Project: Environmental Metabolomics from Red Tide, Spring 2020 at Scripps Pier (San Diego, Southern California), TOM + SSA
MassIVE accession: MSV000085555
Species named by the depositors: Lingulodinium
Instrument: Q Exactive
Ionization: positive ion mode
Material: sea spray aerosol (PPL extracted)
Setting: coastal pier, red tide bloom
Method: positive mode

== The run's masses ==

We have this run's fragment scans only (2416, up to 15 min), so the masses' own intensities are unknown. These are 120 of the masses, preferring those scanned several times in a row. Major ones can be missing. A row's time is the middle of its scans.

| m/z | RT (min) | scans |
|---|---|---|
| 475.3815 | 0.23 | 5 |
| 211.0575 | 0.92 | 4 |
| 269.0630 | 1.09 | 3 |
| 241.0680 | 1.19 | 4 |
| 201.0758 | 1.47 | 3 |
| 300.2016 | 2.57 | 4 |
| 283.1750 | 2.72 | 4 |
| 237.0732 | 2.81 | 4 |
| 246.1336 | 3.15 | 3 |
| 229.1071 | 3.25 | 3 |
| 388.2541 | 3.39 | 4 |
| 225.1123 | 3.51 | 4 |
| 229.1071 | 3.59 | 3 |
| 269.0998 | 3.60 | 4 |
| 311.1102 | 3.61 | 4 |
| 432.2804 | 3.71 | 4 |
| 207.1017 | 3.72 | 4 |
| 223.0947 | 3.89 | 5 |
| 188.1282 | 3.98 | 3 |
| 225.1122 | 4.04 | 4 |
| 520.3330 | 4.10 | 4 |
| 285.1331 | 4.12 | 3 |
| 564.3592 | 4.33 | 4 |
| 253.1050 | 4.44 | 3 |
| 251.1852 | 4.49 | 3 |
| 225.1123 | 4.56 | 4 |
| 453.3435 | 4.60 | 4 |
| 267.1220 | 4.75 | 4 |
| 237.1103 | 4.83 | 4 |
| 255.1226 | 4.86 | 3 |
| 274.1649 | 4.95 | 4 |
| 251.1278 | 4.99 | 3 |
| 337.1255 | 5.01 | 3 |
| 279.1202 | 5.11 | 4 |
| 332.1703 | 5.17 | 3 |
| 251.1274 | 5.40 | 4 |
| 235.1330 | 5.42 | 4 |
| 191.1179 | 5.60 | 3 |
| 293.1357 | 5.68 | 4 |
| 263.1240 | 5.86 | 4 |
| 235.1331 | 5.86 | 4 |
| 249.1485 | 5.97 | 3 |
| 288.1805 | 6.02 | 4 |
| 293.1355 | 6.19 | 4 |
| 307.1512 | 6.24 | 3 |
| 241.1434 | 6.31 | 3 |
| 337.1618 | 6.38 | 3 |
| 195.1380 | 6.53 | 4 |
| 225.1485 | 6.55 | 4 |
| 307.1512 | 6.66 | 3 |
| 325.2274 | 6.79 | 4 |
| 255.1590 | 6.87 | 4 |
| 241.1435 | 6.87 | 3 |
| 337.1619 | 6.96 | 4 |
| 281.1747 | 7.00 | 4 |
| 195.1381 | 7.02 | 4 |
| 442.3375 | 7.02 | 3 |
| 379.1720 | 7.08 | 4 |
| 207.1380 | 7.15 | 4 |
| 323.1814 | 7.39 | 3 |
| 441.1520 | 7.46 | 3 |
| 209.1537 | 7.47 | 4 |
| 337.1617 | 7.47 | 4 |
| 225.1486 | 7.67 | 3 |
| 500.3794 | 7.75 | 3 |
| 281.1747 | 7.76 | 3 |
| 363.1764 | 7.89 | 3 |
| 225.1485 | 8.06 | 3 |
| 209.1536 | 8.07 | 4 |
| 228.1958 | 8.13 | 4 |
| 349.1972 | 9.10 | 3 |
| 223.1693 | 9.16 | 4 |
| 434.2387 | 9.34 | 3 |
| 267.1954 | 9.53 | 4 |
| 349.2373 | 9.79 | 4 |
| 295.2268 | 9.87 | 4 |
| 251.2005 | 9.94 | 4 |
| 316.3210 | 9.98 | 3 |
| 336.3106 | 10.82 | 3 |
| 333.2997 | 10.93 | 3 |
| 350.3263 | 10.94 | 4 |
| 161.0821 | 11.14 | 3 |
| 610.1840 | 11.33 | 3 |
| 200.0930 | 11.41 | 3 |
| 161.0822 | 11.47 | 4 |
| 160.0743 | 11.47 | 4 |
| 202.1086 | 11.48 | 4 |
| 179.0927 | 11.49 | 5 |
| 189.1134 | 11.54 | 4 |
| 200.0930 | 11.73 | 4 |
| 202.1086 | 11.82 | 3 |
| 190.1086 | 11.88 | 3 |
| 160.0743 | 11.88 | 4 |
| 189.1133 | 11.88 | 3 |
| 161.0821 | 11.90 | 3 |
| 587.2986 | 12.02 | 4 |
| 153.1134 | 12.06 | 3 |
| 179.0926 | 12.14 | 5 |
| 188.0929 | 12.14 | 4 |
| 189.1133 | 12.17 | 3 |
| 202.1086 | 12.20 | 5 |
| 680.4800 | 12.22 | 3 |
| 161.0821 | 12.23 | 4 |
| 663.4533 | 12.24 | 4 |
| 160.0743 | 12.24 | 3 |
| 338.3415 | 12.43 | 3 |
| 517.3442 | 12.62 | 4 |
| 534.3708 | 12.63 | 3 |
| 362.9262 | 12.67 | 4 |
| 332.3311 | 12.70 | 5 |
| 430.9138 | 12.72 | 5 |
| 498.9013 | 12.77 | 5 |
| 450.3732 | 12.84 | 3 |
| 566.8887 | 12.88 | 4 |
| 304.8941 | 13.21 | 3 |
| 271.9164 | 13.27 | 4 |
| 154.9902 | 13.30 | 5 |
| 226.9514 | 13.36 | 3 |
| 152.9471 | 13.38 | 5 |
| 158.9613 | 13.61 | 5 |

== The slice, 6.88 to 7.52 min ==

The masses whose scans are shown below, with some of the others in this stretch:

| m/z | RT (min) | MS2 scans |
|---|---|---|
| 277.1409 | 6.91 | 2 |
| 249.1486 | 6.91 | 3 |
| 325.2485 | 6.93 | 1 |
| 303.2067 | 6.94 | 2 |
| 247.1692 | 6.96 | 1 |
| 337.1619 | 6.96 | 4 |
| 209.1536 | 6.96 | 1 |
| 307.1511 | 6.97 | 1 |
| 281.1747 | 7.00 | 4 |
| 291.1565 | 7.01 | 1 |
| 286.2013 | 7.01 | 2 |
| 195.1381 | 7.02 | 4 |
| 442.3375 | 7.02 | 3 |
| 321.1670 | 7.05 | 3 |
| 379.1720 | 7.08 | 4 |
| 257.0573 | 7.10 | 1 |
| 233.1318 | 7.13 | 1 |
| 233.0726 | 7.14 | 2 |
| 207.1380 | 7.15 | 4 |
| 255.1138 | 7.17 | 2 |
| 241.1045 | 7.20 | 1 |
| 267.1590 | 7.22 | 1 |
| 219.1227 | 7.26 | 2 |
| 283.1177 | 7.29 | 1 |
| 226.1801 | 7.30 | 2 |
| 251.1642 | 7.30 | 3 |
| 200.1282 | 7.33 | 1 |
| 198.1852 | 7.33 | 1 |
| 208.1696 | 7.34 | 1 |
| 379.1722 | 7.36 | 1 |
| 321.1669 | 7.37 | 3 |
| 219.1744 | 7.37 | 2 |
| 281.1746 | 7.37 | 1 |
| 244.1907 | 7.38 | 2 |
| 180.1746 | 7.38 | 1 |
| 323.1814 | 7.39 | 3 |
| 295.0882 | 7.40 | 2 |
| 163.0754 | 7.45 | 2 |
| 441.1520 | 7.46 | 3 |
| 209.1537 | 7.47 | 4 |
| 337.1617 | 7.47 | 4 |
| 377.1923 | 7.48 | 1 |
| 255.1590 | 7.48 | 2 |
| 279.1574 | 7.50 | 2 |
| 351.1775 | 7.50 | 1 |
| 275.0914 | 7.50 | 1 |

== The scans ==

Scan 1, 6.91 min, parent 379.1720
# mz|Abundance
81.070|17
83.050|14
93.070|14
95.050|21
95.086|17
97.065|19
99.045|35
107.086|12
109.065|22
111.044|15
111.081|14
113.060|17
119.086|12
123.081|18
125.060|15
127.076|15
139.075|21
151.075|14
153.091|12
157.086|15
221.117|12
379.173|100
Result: By mass alone: 157.086 C8H13O3+, 127.076 C7H11O2+, 125.060 C7H9O2+, 119.086 C9H11+, 113.060 C6H9O2+, 111.081 C7H11O+, 111.044 C6H7O2+, 109.065 C7H9O+, 107.086 C8H11+, 99.045 C5H7O2+, 97.065 C6H9O+, 95.086 C7H11+, 95.050 C6H7O+, 93.070 C7H9+, 83.050 C5H7O+, 81.070 C6H9+.

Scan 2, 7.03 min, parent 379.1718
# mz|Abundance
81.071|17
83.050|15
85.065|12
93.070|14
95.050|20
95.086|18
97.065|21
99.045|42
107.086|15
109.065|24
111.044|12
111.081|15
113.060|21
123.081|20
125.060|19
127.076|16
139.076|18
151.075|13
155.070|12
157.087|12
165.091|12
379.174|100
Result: By mass alone: 157.087 C8H13O3+, 155.070 C8H11O3+, 127.076 C7H11O2+, 125.060 C7H9O2+, 113.060 C6H9O2+, 111.081 C7H11O+, 111.044 C6H7O2+, 109.065 C7H9O+, 107.086 C8H11+, 99.045 C5H7O2+, 97.065 C6H9O+, 95.086 C7H11+, 95.050 C6H7O+, 93.070 C7H9+, 85.065 C5H9O+, 83.050 C5H7O+, 81.071 C6H9+. Candidate ion formulas, none certain: C16H31N2O4S2+ 0.27; C15H27N2O9+ 0.14.

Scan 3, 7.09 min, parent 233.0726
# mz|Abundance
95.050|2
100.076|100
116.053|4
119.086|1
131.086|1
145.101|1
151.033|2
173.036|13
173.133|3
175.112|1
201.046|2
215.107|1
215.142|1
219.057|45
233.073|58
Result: Best ion formula, uncertain: C13H14O2P+. Much of the strong signal is not assigned to this ion.

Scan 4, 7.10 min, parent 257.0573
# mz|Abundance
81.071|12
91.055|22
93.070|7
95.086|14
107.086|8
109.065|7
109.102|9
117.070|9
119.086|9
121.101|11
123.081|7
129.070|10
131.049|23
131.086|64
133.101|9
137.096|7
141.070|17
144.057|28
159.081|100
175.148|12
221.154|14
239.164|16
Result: Neutral losses: H3PO4 to 159.081. Candidate ion formulas, none certain: C11H14O5P+ 0.60; C12H14ClO4+ 0.25. Top candidate: [M+H]+ of C11H13O5P. Under C11H14O5P+: fragment formulas: 159.081 C11H11O+, 141.070 C11H9+, 137.096 C9H13O+, 133.101 C10H13+, 131.086 C10H11+, 131.049 C9H7O+, 129.070 C10H9+, 119.086 C9H11+, 117.070 C9H9+, 109.102 C8H13+, 109.065 C7H9O+, 107.086 C8H11+, 95.086 C7H11+, 93.070 C7H9+, 91.055 C7H7+, 81.071 C6H9+.

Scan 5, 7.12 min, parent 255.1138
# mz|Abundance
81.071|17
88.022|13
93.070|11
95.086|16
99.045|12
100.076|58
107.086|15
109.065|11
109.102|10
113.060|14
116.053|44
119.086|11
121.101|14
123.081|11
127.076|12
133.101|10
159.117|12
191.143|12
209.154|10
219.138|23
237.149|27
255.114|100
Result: Neutral losses: HCl to 219.138. By mass alone: 159.117 C12H15+, 133.101 C10H13+, 127.076 C7H11O2+, 119.086 C9H11+, 113.060 C6H9O2+, 109.102 C8H13+, 109.065 C7H9O+, 107.086 C8H11+, 100.076 C5H10NO+, 99.045 C5H7O2+, 95.086 C7H11+, 93.070 C7H9+, 81.071 C6H9+.

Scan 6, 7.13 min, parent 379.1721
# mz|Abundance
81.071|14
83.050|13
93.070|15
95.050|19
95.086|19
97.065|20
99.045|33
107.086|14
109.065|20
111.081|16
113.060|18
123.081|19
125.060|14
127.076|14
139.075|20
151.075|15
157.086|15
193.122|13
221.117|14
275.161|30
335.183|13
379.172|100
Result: Best ion formula, uncertain: C18H28NaO7+. This ion alone may not settle the call.
Peak formulas, by exact mass:
  379.172 = C18H28NaO7+ (precursor)
  335.183 = C17H28NaO5+ (CO2 lost)
  193.122 = C12H17O2+
  157.086 = C8H13O3+
  151.075 = C9H11O2+
  139.075 = C8H11O2+
  127.076 = C7H11O2+
  125.060 = C7H9O2+
  113.060 = C6H9O2+
  111.081 = C7H11O+
  109.065 = C7H9O+
  107.086 = C8H11+
  99.045 = C5H7O2+
  97.065 = C6H9O+
  95.086 = C7H11+
  95.050 = C6H7O+
  93.070 = C7H9+
  83.050 = C5H7O+
  81.071 = C6H9+

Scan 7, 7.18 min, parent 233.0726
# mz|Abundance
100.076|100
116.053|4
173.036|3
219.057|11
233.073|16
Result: Best ion formula, uncertain: C13H14O2P+. This scan alone may not settle the call. Much of the strong signal is not assigned to this ion.

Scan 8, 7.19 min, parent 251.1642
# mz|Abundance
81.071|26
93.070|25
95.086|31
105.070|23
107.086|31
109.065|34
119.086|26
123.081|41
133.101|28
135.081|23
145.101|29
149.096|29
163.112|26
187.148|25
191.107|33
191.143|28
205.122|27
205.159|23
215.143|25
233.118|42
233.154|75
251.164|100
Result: Likely formula C15H22O3 ([M+H]+, ion C15H23O3+).
Peak formulas, by exact mass:
  251.164 = C15H23O3+ (precursor)
  233.154 = C15H21O2+ (H2O lost)
  215.143 = C15H19O+ (2 H2O lost)
  205.159 = C14H21O+ (CH2O2 lost)
  205.122 = C13H17O2+ (C2H6O lost)
  191.143 = C13H19O+ (C2H4O2 lost)
  191.107 = C12H15O2+ (C3H8O lost)
  187.148 = C14H19+ (CH2O2 + H2O lost)
  163.112 = C11H15O+ (C4H8O2 lost)
  149.096 = C10H13O+
  145.101 = C11H13+
  133.101 = C10H13+
  119.086 = C9H11+
  109.065 = C7H9O+
  107.086 = C8H11+
  105.070 = C8H9+
  95.086 = C7H11+
  93.070 = C7H9+
  81.071 = C6H9+

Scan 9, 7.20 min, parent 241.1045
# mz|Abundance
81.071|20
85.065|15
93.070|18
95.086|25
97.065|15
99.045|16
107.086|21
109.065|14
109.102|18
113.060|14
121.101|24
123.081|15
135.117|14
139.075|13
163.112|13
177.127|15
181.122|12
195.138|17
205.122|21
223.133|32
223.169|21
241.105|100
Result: Best ion formula, uncertain: C10H18NaO5+.
Peak formulas, by exact mass:
  241.105 = C10H18NaO5+ (precursor)
  139.075 = C8H11O2+
  113.060 = C6H9O2+
  109.102 = C8H13+
  109.065 = C7H9O+
  107.086 = C8H11+
  99.045 = C5H7O2+
  97.065 = C6H9O+
  95.086 = C7H11+
  93.070 = C7H9+
  85.065 = C5H9O+
  81.071 = C6H9+

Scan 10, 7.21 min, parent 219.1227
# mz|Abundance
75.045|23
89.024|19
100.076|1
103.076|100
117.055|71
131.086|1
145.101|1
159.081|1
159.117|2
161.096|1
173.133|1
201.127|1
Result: Likely formula C10H18O5 ([M+H]+, ion C10H19O5+).
Candidates for C10H18O5 [M+H]+, with the chance of each:
  diethyl 2-ethoxy-2-methylpropanedioate, CCOC(=O)C(C)(OCC)C(=O)OCC: 0.08
  ethyl 4,4-diethoxy-2-oxobutanoate, CCOC(=O)C(=O)CC(OCC)OCC: 0.07
  ethyl 4,4-diethoxy-3-oxobutanoate, CCOC(=O)CC(=O)C(OCC)OCC: 0.04
  something else: 0.81
Peak formulas, by exact mass:
  117.055 = C5H9O3+
  103.076 = C5H11O2+
  89.024 = C3H5O3+
  75.045 = C3H7O2+

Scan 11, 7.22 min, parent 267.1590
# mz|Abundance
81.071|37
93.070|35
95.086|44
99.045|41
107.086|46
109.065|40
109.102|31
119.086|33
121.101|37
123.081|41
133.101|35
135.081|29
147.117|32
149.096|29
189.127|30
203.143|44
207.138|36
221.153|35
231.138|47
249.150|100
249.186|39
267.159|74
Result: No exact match. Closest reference: Walleminone, C=C1CC(O)C(O)C(C)C(=O)CC2C1CC2(C)C ([M+H]+ 253.1798), shifted by +13.9793 (+O -H2). Formula C15H22O4, [M+H]+. The formula is firmer than the structure.
Peak formulas, by exact mass:
  267.159 = C15H23O4+ (precursor)
  249.150 = C15H21O3+ (H2O lost)
  231.138 = C15H19O2+ (2 H2O lost)
  203.143 = C14H19O+ (CH2O2 + H2O lost)
  189.127 = C13H17O+ (C2H6O3 lost)
  149.096 = C10H13O+
  147.117 = C11H15+
  133.101 = C10H13+
  119.086 = C9H11+
  109.102 = C8H13+
  109.065 = C7H9O+
  107.086 = C8H11+
  99.045 = C5H7O2+
  95.086 = C7H11+
  93.070 = C7H9+
  81.071 = C6H9+

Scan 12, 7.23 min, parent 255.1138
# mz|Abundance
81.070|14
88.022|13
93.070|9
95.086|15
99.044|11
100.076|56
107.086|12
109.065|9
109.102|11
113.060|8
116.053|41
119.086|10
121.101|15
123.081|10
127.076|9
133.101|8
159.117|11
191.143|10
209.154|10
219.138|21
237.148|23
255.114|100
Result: Neutral losses: HCl to 219.138. By mass alone: 159.117 C12H15+, 133.101 C10H13+, 127.076 C7H11O2+, 119.086 C9H11+, 113.060 C6H9O2+, 109.102 C8H13+, 109.065 C7H9O+, 107.086 C8H11+, 100.076 C5H10NO+, 99.044 C5H7O2+, 95.086 C7H11+, 93.070 C7H9+, 81.070 C6H9+.

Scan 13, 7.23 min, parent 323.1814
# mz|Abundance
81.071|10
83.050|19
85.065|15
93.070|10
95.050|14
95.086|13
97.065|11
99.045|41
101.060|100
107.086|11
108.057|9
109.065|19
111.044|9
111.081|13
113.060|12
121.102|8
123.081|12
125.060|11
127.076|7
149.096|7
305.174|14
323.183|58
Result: By mass alone: 127.076 C7H11O2+, 125.060 C7H9O2+, 113.060 C6H9O2+, 111.081 C7H11O+, 111.044 C6H7O2+, 109.065 C7H9O+, 107.086 C8H11+, 101.060 C5H9O2+, 99.045 C5H7O2+, 97.065 C6H9O+, 95.086 C7H11+, 95.050 C6H7O+, 93.070 C7H9+, 85.065 C5H9O+, 83.050 C5H7O+, 81.071 C6H9+.

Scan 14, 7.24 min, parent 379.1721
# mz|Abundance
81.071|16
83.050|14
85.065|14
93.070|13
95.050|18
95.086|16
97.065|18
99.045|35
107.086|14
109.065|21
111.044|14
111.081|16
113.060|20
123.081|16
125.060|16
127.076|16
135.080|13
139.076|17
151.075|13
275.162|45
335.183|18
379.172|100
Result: Best ion formula, uncertain: C18H28NaO7+. This ion alone may not settle the call.
Peak formulas, by exact mass:
  379.172 = C18H28NaO7+ (precursor)
  335.183 = C17H28NaO5+ (CO2 lost)
  275.162 = C15H24NaO3+
  151.075 = C9H11O2+
  139.076 = C8H11O2+
  127.076 = C7H11O2+
  125.060 = C7H9O2+
  113.060 = C6H9O2+
  111.081 = C7H11O+
  111.044 = C6H7O2+
  109.065 = C7H9O+
  107.086 = C8H11+
  99.045 = C5H7O2+
  97.065 = C6H9O+
  95.086 = C7H11+
  95.050 = C6H7O+
  93.070 = C7H9+
  85.065 = C5H9O+
  83.050 = C5H7O+
  81.071 = C6H9+

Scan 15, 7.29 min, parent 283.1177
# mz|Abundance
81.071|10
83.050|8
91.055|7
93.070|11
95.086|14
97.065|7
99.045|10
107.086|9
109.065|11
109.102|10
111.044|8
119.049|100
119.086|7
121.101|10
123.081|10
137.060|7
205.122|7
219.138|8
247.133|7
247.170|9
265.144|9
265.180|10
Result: Composition C14H19O6+; not identified further.
Peak formulas, by exact mass:
  205.122 = C13H17O2+ (CH2O4 lost)
  137.060 = C8H9O2+
  119.086 = C9H11+
  119.049 = C8H7O+
  111.044 = C6H7O2+
  109.102 = C8H13+
  109.065 = C7H9O+
  107.086 = C8H11+
  99.045 = C5H7O2+
  97.065 = C6H9O+
  95.086 = C7H11+
  93.070 = C7H9+
  91.055 = C7H7+
  83.050 = C5H7O+
  81.071 = C6H9+

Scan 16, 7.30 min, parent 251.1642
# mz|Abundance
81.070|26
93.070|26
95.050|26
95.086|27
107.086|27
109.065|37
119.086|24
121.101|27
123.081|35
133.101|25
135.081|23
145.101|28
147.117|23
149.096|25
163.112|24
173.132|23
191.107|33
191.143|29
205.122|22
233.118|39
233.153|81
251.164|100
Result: Likely formula C15H22O3 ([M+H]+, ion C15H23O3+).
Peak formulas, by exact mass:
  251.164 = C15H23O3+ (precursor)
  233.153 = C15H21O2+ (H2O lost)
  205.122 = C13H17O2+ (C2H6O lost)
  191.143 = C13H19O+ (C2H4O2 lost)
  191.107 = C12H15O2+ (C3H8O lost)
  173.132 = C13H17+ (C2H6O3 lost)
  163.112 = C11H15O+ (C4H8O2 lost)
  149.096 = C10H13O+
  147.117 = C11H15+
  145.101 = C11H13+
  133.101 = C10H13+
  119.086 = C9H11+
  109.065 = C7H9O+
  107.086 = C8H11+
  95.086 = C7H11+
  95.050 = C6H7O+
  93.070 = C7H9+
  81.070 = C6H9+

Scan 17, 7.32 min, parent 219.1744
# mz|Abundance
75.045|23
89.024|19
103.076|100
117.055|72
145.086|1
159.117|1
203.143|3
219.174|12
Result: Composition C15H23O+; not identified further. This scan alone may not settle the call. Much of the strong signal is not assigned to this ion.

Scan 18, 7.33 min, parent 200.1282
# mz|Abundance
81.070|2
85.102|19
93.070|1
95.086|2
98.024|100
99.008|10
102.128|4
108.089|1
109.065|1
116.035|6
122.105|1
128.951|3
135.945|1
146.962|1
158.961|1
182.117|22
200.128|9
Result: Composition C10H18NO3+; not identified further. Class: Fatty Acyls.
Peak formulas, by exact mass:
  200.128 = C10H18NO3+ (precursor)
  182.117 = C10H16NO2+ (H2O lost)
  116.035 = C4H6NO3+ (C6H12 lost)
  102.128 = C6H16N+ (C4H2O3 lost)
  99.008 = C4H3O3+
  98.024 = C4H4NO2+
  85.102 = C6H13+

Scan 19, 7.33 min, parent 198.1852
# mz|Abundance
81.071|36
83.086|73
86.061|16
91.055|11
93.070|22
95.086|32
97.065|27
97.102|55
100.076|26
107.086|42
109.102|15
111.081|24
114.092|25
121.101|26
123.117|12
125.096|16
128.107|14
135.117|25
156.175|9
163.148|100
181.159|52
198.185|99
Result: Level 3: related to the [M+H-H2O]+ ion of 3-hydroxylauric acid, CCCCCCCCCC(O)CC(=O)O, with +HN -O (-0.9840 Da). That gives C12H24NO+. Likely change: O replaced by NH (such as acid to amide). The formula is firmer than the structure.
Peak formulas, by exact mass:
  198.185 = C12H24NO+ (precursor)
  181.159 = C12H21O+ (NH3 lost)
  163.148 = C12H19+ (H2O + NH3 lost)
  135.117 = C10H15+
  128.107 = C7H14NO+ (C5H10 lost)
  125.096 = C8H13O+ (C4H11N lost)
  123.117 = C9H15+ (C3H9NO lost)
  114.092 = C6H12NO+ (C6H12 lost)
  111.081 = C7H11O+ (C5H13N lost)
  109.102 = C8H13+ (C4H11NO lost)
  107.086 = C8H11+
  100.076 = C5H10NO+ (C7H14 lost)
  97.102 = C7H13+
  97.065 = C6H9O+
  95.086 = C7H11+
  93.070 = C7H9+
  86.061 = C4H8NO+
  83.086 = C6H11+
  81.071 = C6H9+

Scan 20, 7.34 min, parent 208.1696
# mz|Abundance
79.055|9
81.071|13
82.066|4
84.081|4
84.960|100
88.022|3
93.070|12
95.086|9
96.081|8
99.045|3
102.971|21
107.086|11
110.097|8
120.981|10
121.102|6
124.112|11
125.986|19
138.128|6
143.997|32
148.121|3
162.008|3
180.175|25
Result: Best ion formula, uncertain: C13H22NO+. Much of the strong signal is not assigned to this ion.

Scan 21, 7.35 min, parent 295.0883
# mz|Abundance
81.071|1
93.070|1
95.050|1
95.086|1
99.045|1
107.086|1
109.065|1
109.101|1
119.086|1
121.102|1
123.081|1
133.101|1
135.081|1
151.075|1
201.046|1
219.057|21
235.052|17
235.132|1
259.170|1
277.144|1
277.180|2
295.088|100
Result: Best ion formula, uncertain: C18H16O2P+.
Candidates for C18H15O2P [M+H]+, with the chance of each:
  O=P(Oc1ccccc1)(c1ccccc1)c1ccccc1: 0.37
  c1ccc(P2(c3ccccc3)(c3ccccc3)OO2)cc1: 0.04
  O=P(c1ccccc1)(c1ccccc1)c1ccccc1O: 0.04
  2-[(E)-2-diphenylphosphorylethenyl]furan, O=P(C=Cc1ccco1)(c1ccccc1)c1ccccc1: 0.03
  something else: 0.52
Peak formulas, by exact mass:
  295.088 = C18H16O2P+ (precursor)
  219.057 = C12H12O2P+ (C6H4 lost)

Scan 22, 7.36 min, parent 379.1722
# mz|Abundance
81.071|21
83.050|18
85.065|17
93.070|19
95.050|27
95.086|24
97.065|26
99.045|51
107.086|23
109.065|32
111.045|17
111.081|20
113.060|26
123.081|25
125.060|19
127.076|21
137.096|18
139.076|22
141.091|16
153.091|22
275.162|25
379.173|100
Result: Best ion formula, uncertain: C18H28NaO7+. This ion alone may not settle the call.
Peak formulas, by exact mass:
  379.173 = C18H28NaO7+ (precursor)
  275.162 = C15H24NaO3+
  153.091 = C9H13O2+
  141.091 = C8H13O2+
  139.076 = C8H11O2+
  137.096 = C9H13O+
  127.076 = C7H11O2+
  125.060 = C7H9O2+
  113.060 = C6H9O2+
  111.081 = C7H11O+
  111.045 = C6H7O2+
  109.065 = C7H9O+
  107.086 = C8H11+
  99.045 = C5H7O2+
  97.065 = C6H9O+
  95.086 = C7H11+
  95.050 = C6H7O+
  93.070 = C7H9+
  85.065 = C5H9O+
  83.050 = C5H7O+
  81.071 = C6H9+

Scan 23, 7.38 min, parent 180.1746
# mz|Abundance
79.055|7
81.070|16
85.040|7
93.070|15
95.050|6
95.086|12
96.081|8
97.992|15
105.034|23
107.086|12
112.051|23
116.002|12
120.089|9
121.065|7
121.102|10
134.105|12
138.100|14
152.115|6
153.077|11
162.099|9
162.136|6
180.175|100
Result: Best ion formula, uncertain: C12H22N+. May be an in-source fragment.

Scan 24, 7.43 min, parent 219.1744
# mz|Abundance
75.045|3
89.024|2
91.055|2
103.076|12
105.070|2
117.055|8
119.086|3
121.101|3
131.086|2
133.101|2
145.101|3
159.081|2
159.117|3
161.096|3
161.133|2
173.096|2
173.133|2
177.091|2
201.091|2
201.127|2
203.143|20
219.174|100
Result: Composition C15H23O+; not identified further.
Peak formulas, by exact mass:
  219.174 = C15H23O+ (precursor)
  203.143 = C14H19O+ (CH4 lost)
  173.133 = C13H17+ (C2H6O lost)
  161.133 = C12H17+ (C3H6O lost)
  161.096 = C11H13O+ (C4H10 lost)
  159.117 = C12H15+ (C3H8O lost)
  145.101 = C11H13+ (C4H10O lost)
  133.101 = C10H13+ (C5H10O lost)
  131.086 = C10H11+ (C5H12O lost)
  119.086 = C9H11+
  105.070 = C8H9+
  91.055 = C7H7+

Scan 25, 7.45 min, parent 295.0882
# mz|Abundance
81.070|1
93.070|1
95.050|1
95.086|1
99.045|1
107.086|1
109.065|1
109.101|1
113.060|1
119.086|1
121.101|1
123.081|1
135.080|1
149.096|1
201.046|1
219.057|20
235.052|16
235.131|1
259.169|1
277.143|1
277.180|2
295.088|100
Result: Best ion formula, uncertain: C18H16O2P+.
Candidates for C18H15O2P [M+H]+, with the chance of each:
  O=P(Oc1ccccc1)(c1ccccc1)c1ccccc1: 0.37
  c1ccc(P2(c3ccccc3)(c3ccccc3)OO2)cc1: 0.04
  O=P(c1ccccc1)(c1ccccc1)c1ccccc1O: 0.04
  2-[(E)-2-diphenylphosphorylethenyl]furan, O=P(C=Cc1ccco1)(c1ccccc1)c1ccccc1: 0.03
  something else: 0.52
Peak formulas, by exact mass:
  295.088 = C18H16O2P+ (precursor)
  219.057 = C12H12O2P+ (C6H4 lost)

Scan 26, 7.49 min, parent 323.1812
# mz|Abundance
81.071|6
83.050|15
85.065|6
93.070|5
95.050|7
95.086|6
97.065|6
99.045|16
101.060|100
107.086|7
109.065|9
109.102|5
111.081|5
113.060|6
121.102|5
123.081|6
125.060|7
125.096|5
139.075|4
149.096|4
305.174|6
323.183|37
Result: By mass alone: 125.060 C7H9O2+, 113.060 C6H9O2+, 109.065 C7H9O+, 107.086 C8H11+, 101.060 C5H9O2+, 99.045 C5H7O2+, 97.065 C6H9O+, 95.086 C7H11+, 95.050 C6H7O+, 93.070 C7H9+, 85.065 C5H9O+, 83.050 C5H7O+, 81.071 C6H9+.

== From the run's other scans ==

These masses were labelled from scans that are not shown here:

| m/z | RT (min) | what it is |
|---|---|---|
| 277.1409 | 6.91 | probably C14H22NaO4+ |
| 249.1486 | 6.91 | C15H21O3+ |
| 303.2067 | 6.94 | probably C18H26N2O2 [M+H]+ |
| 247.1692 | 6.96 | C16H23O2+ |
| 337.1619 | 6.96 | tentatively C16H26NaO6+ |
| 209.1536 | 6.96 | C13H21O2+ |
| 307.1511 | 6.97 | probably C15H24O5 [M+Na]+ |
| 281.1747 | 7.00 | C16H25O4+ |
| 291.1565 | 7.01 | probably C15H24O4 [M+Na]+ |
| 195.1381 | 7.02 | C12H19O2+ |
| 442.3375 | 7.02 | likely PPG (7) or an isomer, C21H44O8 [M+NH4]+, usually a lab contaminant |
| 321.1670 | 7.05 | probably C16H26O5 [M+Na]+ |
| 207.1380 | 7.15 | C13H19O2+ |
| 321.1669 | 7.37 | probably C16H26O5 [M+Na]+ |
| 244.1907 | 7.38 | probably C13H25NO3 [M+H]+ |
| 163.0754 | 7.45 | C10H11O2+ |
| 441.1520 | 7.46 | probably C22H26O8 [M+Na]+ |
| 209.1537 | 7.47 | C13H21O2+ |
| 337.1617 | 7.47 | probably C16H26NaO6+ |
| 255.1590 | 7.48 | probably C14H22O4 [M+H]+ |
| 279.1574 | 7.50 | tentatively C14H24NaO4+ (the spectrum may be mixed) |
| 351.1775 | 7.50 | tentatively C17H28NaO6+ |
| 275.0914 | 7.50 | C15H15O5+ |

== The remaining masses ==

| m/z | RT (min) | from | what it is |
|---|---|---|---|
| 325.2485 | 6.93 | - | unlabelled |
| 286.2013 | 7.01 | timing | probably [M+NH4]+ of the molecule that gives 291.1565 (C15H24O4) |
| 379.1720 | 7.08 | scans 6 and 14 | tentatively C18H28NaO7+ |
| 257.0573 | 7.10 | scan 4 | unlabelled |
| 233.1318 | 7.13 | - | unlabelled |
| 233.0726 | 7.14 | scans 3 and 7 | tentatively C13H14O2P+ (the spectrum may be mixed) |
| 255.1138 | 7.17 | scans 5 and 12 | unlabelled |
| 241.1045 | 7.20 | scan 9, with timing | probably [M+Na]+ of the molecule that gives 219.1227 (C10H18O5) |
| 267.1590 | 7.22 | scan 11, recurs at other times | probably C15H22O4 [M+H]+ (perhaps background, or a peak's tail) |
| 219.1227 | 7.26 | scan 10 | probably C10H18O5 [M+H]+ |
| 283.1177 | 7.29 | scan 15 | C14H19O6+ |
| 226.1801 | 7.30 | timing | probably [M+H-H2O]+ of the molecule that gives 244.1907 (C13H25NO3) |
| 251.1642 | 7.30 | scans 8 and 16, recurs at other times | probably C15H22O3 [M+H]+ (perhaps background, or a peak's tail) |
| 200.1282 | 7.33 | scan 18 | C10H18NO3+ |
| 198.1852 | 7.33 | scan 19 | C12H24NO+ |
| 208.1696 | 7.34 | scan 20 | tentatively C13H22NO+ (the spectrum may be mixed) |
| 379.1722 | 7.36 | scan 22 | tentatively C18H28NaO7+ |
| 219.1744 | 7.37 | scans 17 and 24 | probably C15H23O+ (the spectrum may be mixed) |
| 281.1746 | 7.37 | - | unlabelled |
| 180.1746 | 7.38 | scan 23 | tentatively C12H22N+ |
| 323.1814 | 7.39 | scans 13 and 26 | unlabelled |
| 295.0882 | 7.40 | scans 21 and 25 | tentatively C18H16O2P+ |
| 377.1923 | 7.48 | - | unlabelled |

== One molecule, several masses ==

- At 7.01 min, 2 masses probably come from one molecule, C15H24O4: 291.1565 [M+Na]+ and 286.2013 [M+NH4]+.
- At 7.26 min, 2 masses probably come from one molecule, C10H18O5: 219.1227 [M+H]+ and 241.1045 [M+Na]+.
- At 7.38 min, 2 masses probably come from one molecule, C13H25NO3: 244.1907 [M+H]+ and 226.1801 [M+H-H2O]+.